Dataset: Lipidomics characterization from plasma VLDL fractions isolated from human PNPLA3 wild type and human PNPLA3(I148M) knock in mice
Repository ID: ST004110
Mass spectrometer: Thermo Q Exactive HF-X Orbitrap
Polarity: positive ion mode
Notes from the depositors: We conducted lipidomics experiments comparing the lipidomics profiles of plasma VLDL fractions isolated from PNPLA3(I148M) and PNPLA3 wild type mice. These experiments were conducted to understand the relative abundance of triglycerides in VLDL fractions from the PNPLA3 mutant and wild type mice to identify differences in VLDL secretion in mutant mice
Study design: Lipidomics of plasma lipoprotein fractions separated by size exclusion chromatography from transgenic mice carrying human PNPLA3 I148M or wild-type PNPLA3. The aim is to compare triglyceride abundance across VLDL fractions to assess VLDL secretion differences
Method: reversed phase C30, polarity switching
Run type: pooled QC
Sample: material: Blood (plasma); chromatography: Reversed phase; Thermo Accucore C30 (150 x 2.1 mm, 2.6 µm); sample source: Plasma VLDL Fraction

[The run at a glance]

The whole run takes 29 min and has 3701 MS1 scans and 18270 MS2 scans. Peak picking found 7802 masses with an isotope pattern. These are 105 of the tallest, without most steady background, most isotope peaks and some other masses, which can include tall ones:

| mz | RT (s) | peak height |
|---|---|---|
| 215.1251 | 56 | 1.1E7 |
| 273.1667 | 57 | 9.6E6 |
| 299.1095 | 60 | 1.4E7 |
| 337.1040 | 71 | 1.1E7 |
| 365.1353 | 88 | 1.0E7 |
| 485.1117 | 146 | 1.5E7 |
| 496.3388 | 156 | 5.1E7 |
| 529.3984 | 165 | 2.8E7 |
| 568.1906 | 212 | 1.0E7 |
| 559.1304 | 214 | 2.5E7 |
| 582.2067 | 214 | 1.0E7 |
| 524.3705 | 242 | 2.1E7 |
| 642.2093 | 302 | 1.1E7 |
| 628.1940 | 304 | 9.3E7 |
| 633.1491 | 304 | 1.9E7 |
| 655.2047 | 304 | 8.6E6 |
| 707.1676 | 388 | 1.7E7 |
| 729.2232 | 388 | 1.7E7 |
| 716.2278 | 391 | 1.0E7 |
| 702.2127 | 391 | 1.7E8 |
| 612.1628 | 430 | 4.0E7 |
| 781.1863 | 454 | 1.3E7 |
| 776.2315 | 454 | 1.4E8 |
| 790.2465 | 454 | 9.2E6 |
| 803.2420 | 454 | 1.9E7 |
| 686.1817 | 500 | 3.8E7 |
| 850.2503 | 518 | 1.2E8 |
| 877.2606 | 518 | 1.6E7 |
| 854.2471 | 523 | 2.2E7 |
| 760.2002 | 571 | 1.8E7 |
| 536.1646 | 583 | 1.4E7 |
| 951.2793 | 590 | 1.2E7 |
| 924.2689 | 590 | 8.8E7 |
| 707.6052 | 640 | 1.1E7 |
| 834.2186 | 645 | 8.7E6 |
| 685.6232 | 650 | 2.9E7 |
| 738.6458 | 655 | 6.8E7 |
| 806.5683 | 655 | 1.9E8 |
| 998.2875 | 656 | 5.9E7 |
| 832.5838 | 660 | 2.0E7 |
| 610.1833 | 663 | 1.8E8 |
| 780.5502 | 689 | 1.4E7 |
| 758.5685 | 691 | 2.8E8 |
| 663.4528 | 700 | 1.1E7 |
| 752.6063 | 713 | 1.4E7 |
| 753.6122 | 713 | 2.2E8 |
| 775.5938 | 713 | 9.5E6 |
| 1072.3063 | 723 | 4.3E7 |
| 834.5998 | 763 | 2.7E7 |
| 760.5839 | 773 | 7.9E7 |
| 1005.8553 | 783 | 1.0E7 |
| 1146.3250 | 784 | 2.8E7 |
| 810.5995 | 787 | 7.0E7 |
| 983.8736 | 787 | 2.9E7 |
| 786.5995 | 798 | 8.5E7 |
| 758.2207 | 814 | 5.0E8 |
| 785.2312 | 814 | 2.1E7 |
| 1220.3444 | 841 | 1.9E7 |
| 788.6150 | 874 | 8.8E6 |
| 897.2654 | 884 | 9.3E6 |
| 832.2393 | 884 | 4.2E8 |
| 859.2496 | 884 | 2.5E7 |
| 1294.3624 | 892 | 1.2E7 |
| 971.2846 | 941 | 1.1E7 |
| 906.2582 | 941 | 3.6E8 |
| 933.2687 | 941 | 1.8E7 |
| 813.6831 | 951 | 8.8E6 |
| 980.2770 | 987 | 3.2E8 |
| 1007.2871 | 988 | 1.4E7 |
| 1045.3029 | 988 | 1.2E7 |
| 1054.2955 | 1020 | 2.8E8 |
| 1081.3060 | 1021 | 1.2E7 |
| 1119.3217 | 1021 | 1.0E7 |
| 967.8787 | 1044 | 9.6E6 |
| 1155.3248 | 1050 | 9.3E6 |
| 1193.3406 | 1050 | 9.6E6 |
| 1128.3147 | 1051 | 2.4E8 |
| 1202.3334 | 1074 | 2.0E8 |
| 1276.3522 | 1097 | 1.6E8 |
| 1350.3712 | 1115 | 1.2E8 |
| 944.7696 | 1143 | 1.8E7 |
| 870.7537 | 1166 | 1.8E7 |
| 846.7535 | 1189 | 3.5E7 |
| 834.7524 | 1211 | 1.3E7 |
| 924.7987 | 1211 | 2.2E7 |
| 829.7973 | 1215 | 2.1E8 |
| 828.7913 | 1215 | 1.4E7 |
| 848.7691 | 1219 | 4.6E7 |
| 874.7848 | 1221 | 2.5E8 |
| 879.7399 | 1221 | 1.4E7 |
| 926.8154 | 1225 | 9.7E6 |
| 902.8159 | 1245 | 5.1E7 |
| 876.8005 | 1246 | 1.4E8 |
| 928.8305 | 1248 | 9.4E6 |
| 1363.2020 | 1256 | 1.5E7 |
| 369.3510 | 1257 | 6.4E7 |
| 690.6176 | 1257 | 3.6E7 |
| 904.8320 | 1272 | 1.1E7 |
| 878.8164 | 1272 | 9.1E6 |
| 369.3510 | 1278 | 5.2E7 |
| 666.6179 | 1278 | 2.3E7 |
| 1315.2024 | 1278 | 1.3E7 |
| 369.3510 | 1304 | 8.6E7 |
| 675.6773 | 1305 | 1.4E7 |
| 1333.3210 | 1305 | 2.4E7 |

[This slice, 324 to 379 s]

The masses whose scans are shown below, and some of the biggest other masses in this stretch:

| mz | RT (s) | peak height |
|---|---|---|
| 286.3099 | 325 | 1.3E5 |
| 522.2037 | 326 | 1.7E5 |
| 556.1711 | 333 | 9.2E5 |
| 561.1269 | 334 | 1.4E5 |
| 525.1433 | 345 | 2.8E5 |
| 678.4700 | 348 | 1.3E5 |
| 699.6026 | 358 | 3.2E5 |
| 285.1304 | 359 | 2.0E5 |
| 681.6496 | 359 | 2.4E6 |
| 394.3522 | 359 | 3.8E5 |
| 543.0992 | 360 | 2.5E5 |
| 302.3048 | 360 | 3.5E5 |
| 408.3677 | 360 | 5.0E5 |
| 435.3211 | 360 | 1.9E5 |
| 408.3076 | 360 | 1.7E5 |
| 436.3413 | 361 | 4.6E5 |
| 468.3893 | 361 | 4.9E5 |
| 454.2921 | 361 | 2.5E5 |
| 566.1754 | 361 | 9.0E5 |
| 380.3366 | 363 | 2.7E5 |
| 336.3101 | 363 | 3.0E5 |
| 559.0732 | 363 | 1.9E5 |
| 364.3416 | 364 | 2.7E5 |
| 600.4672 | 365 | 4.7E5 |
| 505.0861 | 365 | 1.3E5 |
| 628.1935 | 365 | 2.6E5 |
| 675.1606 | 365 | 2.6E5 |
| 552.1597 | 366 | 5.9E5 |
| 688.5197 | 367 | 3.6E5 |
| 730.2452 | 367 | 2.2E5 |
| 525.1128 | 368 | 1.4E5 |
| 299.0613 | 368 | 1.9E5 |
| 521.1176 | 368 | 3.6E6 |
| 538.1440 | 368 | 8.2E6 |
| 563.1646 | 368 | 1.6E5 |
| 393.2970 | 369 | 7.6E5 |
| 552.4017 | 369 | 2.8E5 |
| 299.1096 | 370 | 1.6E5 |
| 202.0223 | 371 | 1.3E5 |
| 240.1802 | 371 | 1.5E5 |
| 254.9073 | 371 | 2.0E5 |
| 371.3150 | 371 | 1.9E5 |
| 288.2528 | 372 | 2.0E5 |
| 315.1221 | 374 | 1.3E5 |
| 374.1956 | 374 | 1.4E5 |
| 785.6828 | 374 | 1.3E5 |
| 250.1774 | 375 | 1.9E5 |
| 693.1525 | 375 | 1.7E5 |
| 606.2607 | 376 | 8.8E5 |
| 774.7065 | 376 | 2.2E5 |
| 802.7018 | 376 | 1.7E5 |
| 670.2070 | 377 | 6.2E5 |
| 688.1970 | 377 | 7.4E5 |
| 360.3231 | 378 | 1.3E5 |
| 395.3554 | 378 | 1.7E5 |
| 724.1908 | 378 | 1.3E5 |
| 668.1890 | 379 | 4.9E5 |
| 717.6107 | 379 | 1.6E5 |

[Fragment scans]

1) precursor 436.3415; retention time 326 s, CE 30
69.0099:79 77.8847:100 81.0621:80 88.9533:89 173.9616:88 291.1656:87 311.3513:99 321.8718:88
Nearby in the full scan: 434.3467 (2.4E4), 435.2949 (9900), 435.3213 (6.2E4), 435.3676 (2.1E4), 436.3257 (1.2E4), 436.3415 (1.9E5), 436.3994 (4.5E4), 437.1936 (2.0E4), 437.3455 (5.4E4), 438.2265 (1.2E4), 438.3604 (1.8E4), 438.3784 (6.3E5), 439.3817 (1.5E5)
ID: Best ion formula, uncertain: C26H46NO4+. Much of the strong signal is not assigned to this ion.

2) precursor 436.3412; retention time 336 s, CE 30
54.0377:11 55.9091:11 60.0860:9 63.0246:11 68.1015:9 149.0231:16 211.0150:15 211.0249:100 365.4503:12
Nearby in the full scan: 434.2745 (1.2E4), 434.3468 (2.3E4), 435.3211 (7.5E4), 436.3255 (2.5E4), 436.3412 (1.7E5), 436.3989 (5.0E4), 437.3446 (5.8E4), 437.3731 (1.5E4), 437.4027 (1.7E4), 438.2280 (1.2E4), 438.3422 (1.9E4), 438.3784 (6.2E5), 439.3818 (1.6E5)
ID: Best ion formula, uncertain: C26H46NO4+.

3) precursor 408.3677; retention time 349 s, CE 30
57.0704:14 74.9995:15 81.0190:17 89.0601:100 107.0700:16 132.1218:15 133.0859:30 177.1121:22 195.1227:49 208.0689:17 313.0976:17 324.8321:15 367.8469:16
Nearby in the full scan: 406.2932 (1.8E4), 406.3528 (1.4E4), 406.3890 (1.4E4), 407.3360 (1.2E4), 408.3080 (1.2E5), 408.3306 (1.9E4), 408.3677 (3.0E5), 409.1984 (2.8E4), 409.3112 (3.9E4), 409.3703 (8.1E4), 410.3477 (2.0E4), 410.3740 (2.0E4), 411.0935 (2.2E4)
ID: Ion C22H50NO5+, likely [M+NH4]+ of C22H46O5; structure open. Class: Organooxygen compounds. A better scan would help confirm this.
Assigned peaks: 57.0704 = C4H9+ | 107.0700 = C4H11O3+ | 195.1227 = C8H19O5+
Structure candidates for C22H46O5 [M+NH4]+, most likely first: 2-[2-[2-(2-tetradecoxyethoxy)ethoxy]ethoxy]ethanol, CCCCCCCCCCCCCCOCCOCCOCCOCCO 24% | not listed 76%

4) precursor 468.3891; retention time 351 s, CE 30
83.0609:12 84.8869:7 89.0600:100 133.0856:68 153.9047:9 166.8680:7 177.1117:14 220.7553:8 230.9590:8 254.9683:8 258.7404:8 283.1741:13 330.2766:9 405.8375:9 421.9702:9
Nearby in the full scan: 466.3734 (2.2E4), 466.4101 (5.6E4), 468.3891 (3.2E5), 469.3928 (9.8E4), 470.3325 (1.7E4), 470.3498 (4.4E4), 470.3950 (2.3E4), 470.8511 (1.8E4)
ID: Ion C24H54NO7+, likely [M+NH4]+ of C24H50O7; structure open. A better scan would help confirm this.
Structure candidates for C24H50O7 [M+NH4]+, most likely first: Hexaethylene glycol monododecyl ether, CCCCCCCCCCCCOCCOCCOCCOCCOCCOCCO 37% | not listed 63%

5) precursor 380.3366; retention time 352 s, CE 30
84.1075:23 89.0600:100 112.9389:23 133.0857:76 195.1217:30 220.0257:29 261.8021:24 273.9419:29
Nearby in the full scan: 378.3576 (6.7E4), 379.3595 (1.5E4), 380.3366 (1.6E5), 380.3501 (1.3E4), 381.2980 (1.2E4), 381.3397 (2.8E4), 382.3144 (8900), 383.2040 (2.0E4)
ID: Likely 3,6,9,12-Tetraoxatetracosan-1-ol, CCCCCCCCCCCCOCCOCCOCCOCCO or a close isomer (C20H42O5, [M+NH4]+).

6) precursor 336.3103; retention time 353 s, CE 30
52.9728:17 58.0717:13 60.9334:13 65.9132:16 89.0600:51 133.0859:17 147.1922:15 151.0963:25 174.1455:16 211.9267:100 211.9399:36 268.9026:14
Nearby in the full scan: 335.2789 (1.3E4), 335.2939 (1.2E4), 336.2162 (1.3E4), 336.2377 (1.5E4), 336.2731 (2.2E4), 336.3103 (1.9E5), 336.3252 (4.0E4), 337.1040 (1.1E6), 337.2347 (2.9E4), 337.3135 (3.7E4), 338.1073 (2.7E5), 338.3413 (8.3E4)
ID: The ion is C18H42NO4+. A better scan would help confirm this. Much of the strong signal is not assigned to this ion.

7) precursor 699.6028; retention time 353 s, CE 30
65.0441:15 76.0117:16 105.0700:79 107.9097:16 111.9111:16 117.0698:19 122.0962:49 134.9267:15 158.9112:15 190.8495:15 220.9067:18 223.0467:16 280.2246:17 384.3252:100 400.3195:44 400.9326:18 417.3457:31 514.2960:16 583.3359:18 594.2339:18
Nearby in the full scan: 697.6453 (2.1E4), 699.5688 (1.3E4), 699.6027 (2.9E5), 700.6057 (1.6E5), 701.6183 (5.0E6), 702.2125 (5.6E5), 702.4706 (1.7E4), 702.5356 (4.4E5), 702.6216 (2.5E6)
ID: Low-mass fragments fit 122.0962 C8H12N+, 117.0698 C9H9+, 105.0700 C8H9+.

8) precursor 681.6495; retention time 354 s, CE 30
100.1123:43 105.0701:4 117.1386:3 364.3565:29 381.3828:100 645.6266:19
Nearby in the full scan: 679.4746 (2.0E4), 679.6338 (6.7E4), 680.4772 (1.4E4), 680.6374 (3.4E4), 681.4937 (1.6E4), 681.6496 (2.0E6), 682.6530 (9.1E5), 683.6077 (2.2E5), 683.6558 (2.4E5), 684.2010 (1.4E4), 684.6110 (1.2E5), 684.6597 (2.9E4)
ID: The ion is C42H85N2O4+.

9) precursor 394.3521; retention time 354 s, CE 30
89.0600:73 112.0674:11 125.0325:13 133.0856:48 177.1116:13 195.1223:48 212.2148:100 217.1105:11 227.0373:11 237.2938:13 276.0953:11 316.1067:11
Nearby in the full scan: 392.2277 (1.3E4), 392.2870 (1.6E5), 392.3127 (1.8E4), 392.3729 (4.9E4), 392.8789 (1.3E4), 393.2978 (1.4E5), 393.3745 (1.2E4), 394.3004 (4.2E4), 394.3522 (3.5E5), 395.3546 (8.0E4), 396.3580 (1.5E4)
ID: Ion C21H48NO5+, likely [M+NH4]+ of C21H44O5; structure open. A better scan would help confirm this.
Assigned peaks: 195.1223 = C8H19O5+
Structure candidates for C21H44O5 [M+NH4]+, most likely first: 2-[2-[2-(2-tridecoxyethoxy)ethoxy]ethoxy]ethanol, CCCCCCCCCCCCCOCCOCCOCCOCCO 12% | 2-[2-[2-(2-tridecan-7-yloxyethoxy)ethoxy]ethoxy]ethanol, CCCCCCC(CCCCCC)OCCOCCOCCOCCO 6% | CCCCCCCCCCCC(C)OCCOCCOCCOCCO (in silico) 4% | not listed 78%

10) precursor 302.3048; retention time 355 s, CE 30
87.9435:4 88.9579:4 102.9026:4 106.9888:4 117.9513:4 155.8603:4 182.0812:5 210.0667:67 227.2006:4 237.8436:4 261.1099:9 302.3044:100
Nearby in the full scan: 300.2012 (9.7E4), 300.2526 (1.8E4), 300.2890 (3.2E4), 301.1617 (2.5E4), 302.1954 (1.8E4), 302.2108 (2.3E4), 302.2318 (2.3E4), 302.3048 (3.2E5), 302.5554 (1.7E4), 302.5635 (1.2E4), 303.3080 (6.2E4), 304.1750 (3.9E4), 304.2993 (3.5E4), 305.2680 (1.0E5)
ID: Best ion formula, uncertain: C18H40NO2+. A better scan would help confirm this.

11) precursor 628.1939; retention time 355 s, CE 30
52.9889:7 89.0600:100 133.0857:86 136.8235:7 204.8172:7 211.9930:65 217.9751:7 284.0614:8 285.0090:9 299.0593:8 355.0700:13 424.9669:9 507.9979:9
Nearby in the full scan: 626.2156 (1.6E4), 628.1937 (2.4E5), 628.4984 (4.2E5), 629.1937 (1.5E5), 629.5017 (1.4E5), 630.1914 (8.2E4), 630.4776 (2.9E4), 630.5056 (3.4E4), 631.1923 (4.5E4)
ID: Low-mass fragments fit 133.0857 C6H13O3+, 89.0600 C4H9O2+. The spectrum may be mixed.

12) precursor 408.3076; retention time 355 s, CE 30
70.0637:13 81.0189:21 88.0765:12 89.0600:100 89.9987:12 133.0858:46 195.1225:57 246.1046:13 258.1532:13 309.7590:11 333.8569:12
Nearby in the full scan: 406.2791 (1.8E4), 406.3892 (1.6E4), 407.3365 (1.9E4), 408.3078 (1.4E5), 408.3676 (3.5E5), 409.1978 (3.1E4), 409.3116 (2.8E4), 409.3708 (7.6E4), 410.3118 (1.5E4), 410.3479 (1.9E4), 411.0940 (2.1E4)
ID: Low-mass fragments fit 133.0858 C6H13O3+, 89.0600 C4H9O2+. The spectrum may be mixed.

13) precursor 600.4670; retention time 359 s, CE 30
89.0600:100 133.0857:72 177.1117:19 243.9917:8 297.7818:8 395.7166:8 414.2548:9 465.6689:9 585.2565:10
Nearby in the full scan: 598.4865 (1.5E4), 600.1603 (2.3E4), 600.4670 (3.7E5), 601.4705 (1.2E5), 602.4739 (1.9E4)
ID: Polidocanol, CCCCCCCCCCCCOCCOCCOCCOCCOCCOCCOCCOCCOCCO or a close isomer (C30H62O10, [M+NH4]+). Class: Organooxygen compounds.
Assigned peaks: 89.0600 = C4H9O2+ | 133.0857 = C6H13O3+ | 177.1117 = C8H17O4+
Structure candidates for C30H62O10 [M+NH4]+, most likely first: Polidocanol, CCCCCCCCCCCCOCCOCCOCCOCCOCCOCCOCCOCCOCCO 43% | not listed 57%

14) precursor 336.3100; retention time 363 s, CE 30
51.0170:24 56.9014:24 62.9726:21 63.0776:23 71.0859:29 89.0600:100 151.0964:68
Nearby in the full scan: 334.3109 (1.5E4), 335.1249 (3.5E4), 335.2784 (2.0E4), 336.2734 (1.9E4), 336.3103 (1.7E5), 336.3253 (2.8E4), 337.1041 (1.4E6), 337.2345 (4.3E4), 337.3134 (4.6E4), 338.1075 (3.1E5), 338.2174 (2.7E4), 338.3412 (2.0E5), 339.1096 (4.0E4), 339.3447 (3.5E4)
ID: [M+NH4]+ of C18H38O4; a weak lead is Triethylene Glycol Monododecyl Ether, CCCCCCCCCCCCOCCOCCOCCO or something close to it.
Assigned peaks: 71.0859 = C5H11+ | 151.0964 = C6H15O4+
Structure candidates for C18H38O4 [M+NH4]+, most likely first: Triethylene Glycol Monododecyl Ether, CCCCCCCCCCCCOCCOCCOCCO 31% | not listed 69%

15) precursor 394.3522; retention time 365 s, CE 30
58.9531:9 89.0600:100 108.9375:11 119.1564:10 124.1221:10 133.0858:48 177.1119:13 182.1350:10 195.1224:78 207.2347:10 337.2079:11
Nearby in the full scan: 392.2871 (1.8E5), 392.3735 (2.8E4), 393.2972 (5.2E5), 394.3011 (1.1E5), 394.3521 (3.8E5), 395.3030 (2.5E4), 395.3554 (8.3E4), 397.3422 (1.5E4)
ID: Ion C21H48NO5+, likely [M+NH4]+ of C21H44O5; structure open. Class: Organooxygen compounds.
Assigned peaks: 195.1224 = C8H19O5+
Structure candidates for C21H44O5 [M+NH4]+, most likely first: 2-[2-[2-(2-tridecoxyethoxy)ethoxy]ethoxy]ethanol, CCCCCCCCCCCCCOCCOCCOCCOCCO 9% | 2-[2-[2-(2-tridecan-7-yloxyethoxy)ethoxy]ethoxy]ethanol, CCCCCCC(CCCCCC)OCCOCCOCCOCCO 6% | CCCCCCCCCCCC(C)OCCOCCOCCOCCO (in silico) 4% | not listed 81%

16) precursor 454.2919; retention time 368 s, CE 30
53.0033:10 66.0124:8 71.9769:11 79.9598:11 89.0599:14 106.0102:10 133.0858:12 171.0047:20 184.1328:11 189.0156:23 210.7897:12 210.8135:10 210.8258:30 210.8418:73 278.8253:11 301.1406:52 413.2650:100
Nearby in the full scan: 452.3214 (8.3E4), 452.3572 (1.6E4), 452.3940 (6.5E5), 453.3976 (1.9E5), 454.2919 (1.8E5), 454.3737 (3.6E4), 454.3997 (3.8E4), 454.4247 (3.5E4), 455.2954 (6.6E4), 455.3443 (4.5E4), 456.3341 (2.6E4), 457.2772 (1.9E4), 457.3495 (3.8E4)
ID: Low-mass fragments fit 133.0858 C6H13O3+, 89.0599 C4H9O2+.

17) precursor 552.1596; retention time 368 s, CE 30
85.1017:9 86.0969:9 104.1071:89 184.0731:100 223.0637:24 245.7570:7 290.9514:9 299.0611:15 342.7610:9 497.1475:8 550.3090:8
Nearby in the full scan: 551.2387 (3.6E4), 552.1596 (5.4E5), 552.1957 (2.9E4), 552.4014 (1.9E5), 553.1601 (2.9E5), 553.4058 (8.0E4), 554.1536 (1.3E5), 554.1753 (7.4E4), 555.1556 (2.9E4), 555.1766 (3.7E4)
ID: Low-mass fragments fit 104.1071 C5H14NO+, 86.0969 C5H12N+, 85.1017 C6H13+. Formula candidates: C23H32NNaO11P+, score 0.47.

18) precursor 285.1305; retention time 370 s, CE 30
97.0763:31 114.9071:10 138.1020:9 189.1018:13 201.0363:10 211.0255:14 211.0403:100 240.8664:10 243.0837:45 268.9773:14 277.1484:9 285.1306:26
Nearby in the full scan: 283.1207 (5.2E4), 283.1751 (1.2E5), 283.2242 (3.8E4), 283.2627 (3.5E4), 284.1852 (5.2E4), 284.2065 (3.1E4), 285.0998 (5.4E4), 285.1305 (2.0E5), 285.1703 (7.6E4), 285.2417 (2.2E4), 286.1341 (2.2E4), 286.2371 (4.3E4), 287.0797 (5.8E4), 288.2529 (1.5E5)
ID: Neutral losses: C3H6 to 243.0837.

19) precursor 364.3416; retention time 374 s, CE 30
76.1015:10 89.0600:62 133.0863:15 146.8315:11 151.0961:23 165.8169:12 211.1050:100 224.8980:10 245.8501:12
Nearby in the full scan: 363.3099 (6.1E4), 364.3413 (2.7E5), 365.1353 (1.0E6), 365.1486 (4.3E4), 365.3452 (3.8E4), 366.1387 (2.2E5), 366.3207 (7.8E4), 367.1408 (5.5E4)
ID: Best ion formula, uncertain: C20H46NO4+. The call may need more than this one scan. Much of the strong signal is not assigned to this ion.

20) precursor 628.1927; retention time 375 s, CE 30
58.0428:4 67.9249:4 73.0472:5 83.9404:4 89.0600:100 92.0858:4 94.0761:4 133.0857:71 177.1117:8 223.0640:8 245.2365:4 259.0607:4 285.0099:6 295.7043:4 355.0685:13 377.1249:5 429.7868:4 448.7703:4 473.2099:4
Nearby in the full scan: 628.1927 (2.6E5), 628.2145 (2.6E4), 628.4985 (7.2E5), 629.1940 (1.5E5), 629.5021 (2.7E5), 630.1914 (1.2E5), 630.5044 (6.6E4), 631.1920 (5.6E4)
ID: Low-mass fragments fit 133.0857 C6H13O3+, 89.0600 C4H9O2+. The spectrum may be mixed.

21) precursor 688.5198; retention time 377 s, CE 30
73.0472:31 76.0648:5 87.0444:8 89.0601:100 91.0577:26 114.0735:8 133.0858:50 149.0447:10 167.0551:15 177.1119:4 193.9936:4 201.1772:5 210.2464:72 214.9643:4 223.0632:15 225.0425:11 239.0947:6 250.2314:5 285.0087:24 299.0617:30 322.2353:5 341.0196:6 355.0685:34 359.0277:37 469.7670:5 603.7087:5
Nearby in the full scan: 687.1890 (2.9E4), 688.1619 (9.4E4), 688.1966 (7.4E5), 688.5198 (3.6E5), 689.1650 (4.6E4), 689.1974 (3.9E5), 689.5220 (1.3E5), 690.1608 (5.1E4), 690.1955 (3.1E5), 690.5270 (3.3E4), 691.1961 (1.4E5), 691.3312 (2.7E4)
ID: Best ion formula, uncertain: C34H74NO12+. The spectrum may be mixed.

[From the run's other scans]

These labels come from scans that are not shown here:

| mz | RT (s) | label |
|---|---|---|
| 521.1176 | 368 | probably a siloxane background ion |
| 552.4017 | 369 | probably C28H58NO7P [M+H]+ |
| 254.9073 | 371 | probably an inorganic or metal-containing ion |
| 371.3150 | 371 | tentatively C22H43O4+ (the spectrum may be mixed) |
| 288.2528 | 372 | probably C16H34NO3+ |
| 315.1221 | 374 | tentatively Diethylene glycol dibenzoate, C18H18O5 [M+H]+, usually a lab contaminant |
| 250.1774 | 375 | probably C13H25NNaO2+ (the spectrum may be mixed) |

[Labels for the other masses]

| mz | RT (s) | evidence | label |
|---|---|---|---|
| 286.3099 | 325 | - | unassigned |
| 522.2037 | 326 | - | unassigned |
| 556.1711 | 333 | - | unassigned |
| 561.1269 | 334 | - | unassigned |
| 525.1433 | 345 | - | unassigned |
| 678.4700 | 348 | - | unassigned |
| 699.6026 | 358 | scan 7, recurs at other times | unassigned (perhaps background, or a peak's tail) |
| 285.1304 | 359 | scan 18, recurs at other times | unassigned (perhaps background, or a peak's tail) |
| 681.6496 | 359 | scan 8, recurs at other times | probably C42H85N2O4+ (perhaps background, or a peak's tail) |
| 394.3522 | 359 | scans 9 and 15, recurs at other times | probably C21H44O5 [M+NH4]+ (perhaps background, or a peak's tail) |
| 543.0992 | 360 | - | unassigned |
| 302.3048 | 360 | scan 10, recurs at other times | tentatively C18H40NO2+ (perhaps background, or a peak's tail) |
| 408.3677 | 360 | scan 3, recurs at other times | probably C22H46O5 [M+NH4]+ (perhaps background, or a peak's tail) |
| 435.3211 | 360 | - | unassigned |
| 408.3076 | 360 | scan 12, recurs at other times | unassigned (perhaps background, or a peak's tail) |
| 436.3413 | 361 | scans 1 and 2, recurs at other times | tentatively C26H46NO4+ (the spectrum may be mixed) (perhaps background, or a peak's tail) |
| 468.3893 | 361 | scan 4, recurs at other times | probably C24H50O7 [M+NH4]+ (perhaps background, or a peak's tail) |
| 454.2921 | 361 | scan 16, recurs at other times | unassigned (perhaps background, or a peak's tail) |
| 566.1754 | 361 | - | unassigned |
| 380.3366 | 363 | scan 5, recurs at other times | likely 3,6,9,12-Tetraoxatetracosan-1-ol or an isomer, C20H42O5 [M+NH4]+, usually a lab contaminant (perhaps background, or a peak's tail) |
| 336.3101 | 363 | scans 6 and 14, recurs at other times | tentatively Triethylene Glycol Monododecyl Ether or an isomer, C18H38O4 [M+NH4]+, usually a lab contaminant (perhaps background, or a peak's tail) |
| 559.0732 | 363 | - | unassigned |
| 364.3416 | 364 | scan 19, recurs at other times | tentatively C20H46NO4+ (the spectrum may be mixed) (perhaps background, or a peak's tail) |
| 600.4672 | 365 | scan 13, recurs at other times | Polidocanol or an isomer, C30H62O10 [M+NH4]+, usually a lab contaminant (perhaps background, or a peak's tail) |
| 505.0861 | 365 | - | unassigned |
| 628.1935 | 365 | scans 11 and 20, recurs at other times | unassigned (perhaps background, or a peak's tail) |
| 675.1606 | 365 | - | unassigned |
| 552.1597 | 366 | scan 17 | unassigned |
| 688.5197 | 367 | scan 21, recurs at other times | tentatively C34H74NO12+ (the spectrum may be mixed) (perhaps background, or a peak's tail) |
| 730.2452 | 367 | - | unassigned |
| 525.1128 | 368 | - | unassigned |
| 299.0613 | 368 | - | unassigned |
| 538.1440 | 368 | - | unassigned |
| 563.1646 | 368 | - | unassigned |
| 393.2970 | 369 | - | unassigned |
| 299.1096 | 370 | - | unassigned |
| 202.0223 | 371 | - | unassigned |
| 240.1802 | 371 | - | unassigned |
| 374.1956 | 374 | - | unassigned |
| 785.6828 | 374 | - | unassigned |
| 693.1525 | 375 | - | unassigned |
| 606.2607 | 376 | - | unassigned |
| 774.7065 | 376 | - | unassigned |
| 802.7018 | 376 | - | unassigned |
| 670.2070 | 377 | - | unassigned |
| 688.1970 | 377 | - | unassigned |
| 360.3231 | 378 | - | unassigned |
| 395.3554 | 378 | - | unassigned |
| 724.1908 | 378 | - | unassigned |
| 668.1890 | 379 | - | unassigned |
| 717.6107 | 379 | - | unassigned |